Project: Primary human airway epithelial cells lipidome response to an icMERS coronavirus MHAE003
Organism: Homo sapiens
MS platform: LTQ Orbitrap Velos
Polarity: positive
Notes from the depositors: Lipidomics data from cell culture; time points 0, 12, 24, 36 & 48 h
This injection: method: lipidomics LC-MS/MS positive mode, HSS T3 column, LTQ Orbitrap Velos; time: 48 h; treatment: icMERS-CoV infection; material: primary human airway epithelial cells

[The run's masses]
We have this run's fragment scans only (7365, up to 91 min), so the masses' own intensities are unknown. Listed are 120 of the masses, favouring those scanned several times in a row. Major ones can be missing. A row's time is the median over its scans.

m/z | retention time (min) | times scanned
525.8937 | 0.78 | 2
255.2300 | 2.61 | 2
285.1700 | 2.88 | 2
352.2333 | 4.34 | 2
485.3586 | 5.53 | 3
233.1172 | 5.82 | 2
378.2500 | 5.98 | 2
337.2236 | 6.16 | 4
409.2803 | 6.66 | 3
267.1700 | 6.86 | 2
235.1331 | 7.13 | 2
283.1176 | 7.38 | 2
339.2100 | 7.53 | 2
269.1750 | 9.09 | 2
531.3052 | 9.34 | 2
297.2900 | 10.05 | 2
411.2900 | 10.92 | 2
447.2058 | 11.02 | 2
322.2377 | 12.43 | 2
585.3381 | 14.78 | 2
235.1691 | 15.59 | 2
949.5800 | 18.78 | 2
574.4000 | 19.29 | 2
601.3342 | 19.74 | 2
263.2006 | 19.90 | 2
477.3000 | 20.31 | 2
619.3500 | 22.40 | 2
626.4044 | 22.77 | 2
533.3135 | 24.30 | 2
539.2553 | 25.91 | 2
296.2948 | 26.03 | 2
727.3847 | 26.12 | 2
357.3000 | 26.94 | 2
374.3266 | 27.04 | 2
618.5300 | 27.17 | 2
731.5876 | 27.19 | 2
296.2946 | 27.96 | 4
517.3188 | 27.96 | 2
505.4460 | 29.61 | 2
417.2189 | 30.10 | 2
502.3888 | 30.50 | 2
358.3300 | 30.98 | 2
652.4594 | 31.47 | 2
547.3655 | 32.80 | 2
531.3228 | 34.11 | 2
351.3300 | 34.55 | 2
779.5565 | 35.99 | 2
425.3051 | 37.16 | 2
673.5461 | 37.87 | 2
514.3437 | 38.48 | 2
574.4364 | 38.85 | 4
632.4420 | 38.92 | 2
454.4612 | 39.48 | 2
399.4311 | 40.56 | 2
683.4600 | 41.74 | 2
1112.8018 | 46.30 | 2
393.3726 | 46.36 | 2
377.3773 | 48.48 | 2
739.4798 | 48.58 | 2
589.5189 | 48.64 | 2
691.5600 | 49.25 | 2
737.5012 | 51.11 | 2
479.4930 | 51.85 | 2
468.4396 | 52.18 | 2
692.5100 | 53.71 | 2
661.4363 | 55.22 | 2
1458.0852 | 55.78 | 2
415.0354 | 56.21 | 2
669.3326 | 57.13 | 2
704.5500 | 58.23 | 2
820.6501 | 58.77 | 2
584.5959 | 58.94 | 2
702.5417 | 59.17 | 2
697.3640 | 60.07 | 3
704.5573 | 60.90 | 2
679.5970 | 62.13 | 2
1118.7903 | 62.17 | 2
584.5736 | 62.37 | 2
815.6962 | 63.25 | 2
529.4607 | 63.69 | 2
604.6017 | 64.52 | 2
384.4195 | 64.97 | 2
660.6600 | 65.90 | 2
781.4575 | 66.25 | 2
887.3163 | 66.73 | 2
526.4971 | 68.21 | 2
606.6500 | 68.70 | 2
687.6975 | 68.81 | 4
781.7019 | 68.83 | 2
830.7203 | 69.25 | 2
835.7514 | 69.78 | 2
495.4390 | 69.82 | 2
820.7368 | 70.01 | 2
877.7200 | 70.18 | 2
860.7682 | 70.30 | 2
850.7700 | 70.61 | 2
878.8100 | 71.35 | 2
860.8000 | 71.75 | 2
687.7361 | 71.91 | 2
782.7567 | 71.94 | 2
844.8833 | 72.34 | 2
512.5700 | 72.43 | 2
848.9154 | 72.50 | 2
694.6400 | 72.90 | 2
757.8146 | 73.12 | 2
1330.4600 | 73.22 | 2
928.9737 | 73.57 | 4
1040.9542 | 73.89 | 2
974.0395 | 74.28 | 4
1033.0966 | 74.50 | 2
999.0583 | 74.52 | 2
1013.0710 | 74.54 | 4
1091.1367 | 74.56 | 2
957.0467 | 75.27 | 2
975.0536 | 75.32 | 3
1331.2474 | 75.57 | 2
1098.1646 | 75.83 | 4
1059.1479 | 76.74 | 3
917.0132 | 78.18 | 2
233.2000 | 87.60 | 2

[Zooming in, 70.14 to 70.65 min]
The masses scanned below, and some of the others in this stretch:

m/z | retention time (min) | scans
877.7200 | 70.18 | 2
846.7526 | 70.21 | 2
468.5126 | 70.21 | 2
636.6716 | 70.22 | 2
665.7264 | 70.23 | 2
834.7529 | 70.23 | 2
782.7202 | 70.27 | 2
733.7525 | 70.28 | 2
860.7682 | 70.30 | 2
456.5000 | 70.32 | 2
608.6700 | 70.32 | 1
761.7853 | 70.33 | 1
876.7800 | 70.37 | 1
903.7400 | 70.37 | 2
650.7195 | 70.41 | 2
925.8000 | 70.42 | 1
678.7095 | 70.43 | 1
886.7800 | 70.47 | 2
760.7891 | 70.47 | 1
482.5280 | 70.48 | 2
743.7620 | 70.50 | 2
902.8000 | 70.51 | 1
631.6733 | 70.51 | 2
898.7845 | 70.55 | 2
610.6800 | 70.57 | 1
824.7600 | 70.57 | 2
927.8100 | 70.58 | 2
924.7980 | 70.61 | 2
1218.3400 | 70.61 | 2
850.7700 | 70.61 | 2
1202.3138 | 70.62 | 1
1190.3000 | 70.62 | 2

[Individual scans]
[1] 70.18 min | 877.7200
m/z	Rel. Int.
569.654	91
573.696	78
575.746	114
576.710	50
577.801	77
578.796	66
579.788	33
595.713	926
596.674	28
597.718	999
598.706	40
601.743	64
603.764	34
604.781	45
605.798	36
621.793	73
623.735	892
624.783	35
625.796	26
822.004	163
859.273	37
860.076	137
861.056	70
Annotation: Composition C55H98NaO6+; not identified further. This scan alone may not settle the call.

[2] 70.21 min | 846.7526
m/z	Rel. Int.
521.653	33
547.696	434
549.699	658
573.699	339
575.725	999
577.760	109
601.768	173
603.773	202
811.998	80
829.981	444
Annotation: Composition C53H100NO6+; not identified further. This scan alone may not settle the call.

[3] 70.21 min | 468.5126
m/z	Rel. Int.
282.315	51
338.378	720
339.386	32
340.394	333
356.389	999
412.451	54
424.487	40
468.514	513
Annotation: Ion C31H66NO+, likely [M]+ of C31H66NO; structure open.
Assigned peaks: m/z 468.514 C31H66NO+ precursor; m/z 412.451 C27H58NO+ (C4H8 lost); m/z 356.389 C23H50NO+; m/z 340.394 C23H50N+; m/z 338.378 C23H48N+; m/z 282.315 C19H40N+

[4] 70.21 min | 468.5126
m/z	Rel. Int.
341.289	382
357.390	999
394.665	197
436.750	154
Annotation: Ion formula probably C31H66NO+.

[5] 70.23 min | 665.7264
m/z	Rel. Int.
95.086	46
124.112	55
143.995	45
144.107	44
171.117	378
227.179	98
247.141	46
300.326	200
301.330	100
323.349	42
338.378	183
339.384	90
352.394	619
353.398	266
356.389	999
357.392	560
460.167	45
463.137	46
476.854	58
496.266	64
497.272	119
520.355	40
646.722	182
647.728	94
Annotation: By mass alone: 171.117 C13H15+, 124.112 C8H14N+.

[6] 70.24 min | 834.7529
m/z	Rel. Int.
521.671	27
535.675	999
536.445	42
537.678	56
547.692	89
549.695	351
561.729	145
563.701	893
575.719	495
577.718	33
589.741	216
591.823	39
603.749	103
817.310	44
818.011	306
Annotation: Composition C52H100NO6+; not identified further. This scan alone may not settle the call.

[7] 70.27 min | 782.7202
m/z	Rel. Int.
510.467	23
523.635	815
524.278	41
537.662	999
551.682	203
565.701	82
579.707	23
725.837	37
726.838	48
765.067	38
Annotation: Composition C48H96NO6+; not identified further. This scan alone may not settle the call.

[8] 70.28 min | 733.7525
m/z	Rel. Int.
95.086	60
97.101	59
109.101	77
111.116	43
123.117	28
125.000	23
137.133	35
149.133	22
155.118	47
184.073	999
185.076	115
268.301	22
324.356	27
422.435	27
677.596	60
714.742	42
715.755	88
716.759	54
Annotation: By mass alone: 109.101 C8H13+, 97.101 C7H13+, 95.086 C7H11+.

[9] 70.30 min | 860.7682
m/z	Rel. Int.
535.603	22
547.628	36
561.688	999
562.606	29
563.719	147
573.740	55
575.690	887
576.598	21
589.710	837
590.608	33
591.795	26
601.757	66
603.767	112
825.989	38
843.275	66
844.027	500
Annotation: Ion formula probably C54H102NO6+.

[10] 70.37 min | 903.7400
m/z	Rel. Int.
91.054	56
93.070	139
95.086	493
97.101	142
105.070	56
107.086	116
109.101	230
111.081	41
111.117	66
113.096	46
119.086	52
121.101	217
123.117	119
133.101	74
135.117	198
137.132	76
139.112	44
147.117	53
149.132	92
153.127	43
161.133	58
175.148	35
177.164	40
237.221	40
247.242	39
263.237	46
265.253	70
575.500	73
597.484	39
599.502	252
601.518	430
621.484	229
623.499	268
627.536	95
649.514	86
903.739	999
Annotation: Ion C57H100NaO6+, likely [M+Na]+ of C57H100O6; structure open. Class: Glycerolipids. This scan alone may not settle the call.
Assigned peaks: m/z 903.739 C57H100NaO6+ precursor; m/z 649.514 C41H70NaO4+; m/z 265.253 C18H33O+; m/z 263.237 C18H31O+; m/z 247.242 C18H31+; m/z 237.221 C16H29O+; m/z 177.164 C13H21+; m/z 175.148 C13H19+; m/z 161.133 C12H17+; m/z 153.127 C10H17O+; m/z 149.132 C11H17+; m/z 147.117 C11H15+; m/z 139.112 C9H15O+; m/z 137.132 C10H17+; m/z 135.117 C10H15+; m/z 133.101 C10H13+; m/z 123.117 C9H15+; m/z 121.101 C9H13+; m/z 119.086 C9H11+; m/z 113.096 C7H13O+; m/z 111.117 C8H15+; m/z 111.081 C7H11O+; m/z 109.101 C8H13+; m/z 107.086 C8H11+; m/z 105.070 C8H9+; m/z 97.101 C7H13+; m/z 95.086 C7H11+; m/z 93.070 C7H9+; m/z 91.054 C7H7+

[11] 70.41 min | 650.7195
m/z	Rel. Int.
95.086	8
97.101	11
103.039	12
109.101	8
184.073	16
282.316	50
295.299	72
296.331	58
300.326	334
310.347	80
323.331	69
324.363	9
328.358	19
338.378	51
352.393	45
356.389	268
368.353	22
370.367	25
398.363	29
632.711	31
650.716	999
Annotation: Tentative formulas, best first: C44H92NO+ 0.50. Top candidate: [M+H]+ of C44H91NO. Assuming C44H92NO+: fragment formulas: 632.711 C44H90N+, 356.389 C23H50NO+, 352.393 C24H50N+, 338.378 C23H48N+, 328.358 C21H46NO+, 323.331 C22H43O+, 310.347 C21H44N+, 300.326 C19H42NO+, 296.331 C20H42N+, 295.299 C20H39O+, 282.316 C19H40N+.

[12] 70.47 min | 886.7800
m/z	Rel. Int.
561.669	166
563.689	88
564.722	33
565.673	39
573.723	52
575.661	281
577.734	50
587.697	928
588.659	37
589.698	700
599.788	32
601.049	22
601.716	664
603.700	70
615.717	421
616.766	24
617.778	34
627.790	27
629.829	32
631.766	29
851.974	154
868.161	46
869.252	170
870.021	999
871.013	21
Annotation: Composition C56H104NO6+; not identified further. This scan alone may not settle the call.

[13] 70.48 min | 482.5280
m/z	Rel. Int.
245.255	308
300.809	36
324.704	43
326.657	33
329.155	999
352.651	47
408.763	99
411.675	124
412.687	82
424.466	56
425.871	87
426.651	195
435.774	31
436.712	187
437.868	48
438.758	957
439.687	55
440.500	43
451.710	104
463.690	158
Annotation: Composition C32H68NO+; not identified further. This scan alone may not settle the call.

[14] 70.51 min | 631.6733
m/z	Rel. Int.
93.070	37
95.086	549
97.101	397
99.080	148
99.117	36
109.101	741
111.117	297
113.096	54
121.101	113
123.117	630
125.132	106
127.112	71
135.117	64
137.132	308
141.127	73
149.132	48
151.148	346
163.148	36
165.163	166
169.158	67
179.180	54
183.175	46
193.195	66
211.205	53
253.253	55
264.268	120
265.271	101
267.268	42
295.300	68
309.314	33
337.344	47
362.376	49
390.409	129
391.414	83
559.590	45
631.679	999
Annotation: Ion formula probably C44H87O+.
Assigned peaks: m/z 631.679 C44H87O+ precursor; m/z 337.344 C23H45O+; m/z 309.314 C21H41O+; m/z 295.300 C20H39O+; m/z 267.268 C18H35O+; m/z 253.253 C17H33O+; m/z 211.205 C14H27O+; m/z 193.195 C14H25+; m/z 183.175 C12H23O+; m/z 179.180 C13H23+; m/z 169.158 C11H21O+; m/z 165.163 C12H21+; m/z 163.148 C12H19+; m/z 151.148 C11H19+; m/z 149.132 C11H17+; m/z 141.127 C9H17O+; m/z 137.132 C10H17+; m/z 135.117 C10H15+; m/z 127.112 C8H15O+; m/z 125.132 C9H17+; m/z 123.117 C9H15+; m/z 121.101 C9H13+; m/z 113.096 C7H13O+; m/z 111.117 C8H15+; m/z 109.101 C8H13+; m/z 99.117 C7H15+; m/z 99.080 C6H11O+; m/z 97.101 C7H13+; m/z 95.086 C7H11+; m/z 93.070 C7H9+

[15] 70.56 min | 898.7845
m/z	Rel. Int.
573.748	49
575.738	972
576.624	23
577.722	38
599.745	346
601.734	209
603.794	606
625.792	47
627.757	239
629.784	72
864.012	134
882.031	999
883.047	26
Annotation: Ion formula probably C57H104NO6+.

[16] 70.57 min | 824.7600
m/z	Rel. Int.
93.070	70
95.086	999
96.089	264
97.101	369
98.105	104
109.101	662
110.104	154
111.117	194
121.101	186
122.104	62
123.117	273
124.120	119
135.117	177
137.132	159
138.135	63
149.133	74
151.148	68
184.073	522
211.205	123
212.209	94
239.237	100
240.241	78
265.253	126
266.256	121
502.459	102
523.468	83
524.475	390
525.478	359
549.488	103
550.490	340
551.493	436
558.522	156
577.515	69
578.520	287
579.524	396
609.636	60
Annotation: By mass alone: 151.148 C11H19+, 149.133 C11H17+, 137.132 C10H17+, 135.117 C10H15+, 123.117 C9H15+, 121.101 C9H13+, 111.117 C8H15+, 109.101 C8H13+, 97.101 C7H13+, 95.086 C7H11+, 93.070 C7H9+.

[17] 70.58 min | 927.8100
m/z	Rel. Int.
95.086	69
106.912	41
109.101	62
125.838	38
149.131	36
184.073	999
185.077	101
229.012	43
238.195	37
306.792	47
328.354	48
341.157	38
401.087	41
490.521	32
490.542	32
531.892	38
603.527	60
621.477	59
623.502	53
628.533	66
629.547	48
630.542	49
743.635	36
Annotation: By mass alone: 109.101 C8H13+, 95.086 C7H11+.

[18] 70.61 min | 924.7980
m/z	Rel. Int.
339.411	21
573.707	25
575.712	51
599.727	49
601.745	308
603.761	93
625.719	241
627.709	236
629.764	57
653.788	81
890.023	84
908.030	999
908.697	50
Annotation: Ion formula probably C59H106NO6+. Much of the strong signal is not assigned to this ion.

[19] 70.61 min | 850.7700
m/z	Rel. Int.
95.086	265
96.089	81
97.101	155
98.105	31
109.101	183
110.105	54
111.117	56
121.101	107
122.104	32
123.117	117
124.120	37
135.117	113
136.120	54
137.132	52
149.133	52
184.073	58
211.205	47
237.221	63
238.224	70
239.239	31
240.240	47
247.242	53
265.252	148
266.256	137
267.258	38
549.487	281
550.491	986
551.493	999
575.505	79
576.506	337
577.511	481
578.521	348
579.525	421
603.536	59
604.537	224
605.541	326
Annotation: By mass alone: 149.133 C11H17+, 137.132 C10H17+, 135.117 C10H15+, 123.117 C9H15+, 121.101 C9H13+, 111.117 C8H15+, 109.101 C8H13+, 97.101 C7H13+, 95.086 C7H11+.

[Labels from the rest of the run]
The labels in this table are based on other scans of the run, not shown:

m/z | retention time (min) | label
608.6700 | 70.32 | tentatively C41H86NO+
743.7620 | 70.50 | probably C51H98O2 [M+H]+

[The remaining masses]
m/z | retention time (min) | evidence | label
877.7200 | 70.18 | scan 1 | probably C55H98NaO6+
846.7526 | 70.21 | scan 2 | probably C53H100NO6+
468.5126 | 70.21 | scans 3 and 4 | probably C31H66NO [M]+
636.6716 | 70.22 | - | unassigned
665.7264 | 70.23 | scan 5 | unassigned
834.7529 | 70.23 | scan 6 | probably C52H100NO6+
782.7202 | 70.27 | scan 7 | probably C48H96NO6+
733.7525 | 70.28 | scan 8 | unassigned
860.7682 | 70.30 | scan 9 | tentatively C54H102NO6+
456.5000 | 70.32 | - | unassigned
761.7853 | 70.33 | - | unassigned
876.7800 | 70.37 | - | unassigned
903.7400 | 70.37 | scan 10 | probably C57H100O6 [M+Na]+
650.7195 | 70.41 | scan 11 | unassigned
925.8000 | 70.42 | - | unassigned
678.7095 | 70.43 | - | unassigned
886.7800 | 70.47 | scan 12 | probably C56H104NO6+
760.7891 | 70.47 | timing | probably [M+NH4]+ of the molecule that gives 743.7620 (C51H98O2)
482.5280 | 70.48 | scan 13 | probably C32H68NO+
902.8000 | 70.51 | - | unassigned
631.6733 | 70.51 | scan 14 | tentatively C44H87O+
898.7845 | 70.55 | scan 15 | tentatively C57H104NO6+
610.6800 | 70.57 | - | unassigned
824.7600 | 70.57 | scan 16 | unassigned
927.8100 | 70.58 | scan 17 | unassigned
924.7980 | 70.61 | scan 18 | tentatively C59H106NO6+ (the spectrum may be mixed)
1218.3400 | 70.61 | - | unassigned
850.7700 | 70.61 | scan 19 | unassigned
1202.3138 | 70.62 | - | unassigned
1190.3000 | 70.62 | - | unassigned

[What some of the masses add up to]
- At 70.50 min, 2 masses probably come from one molecule, C51H98O2: 743.7620 [M+H]+ and 760.7891 [M+NH4]+.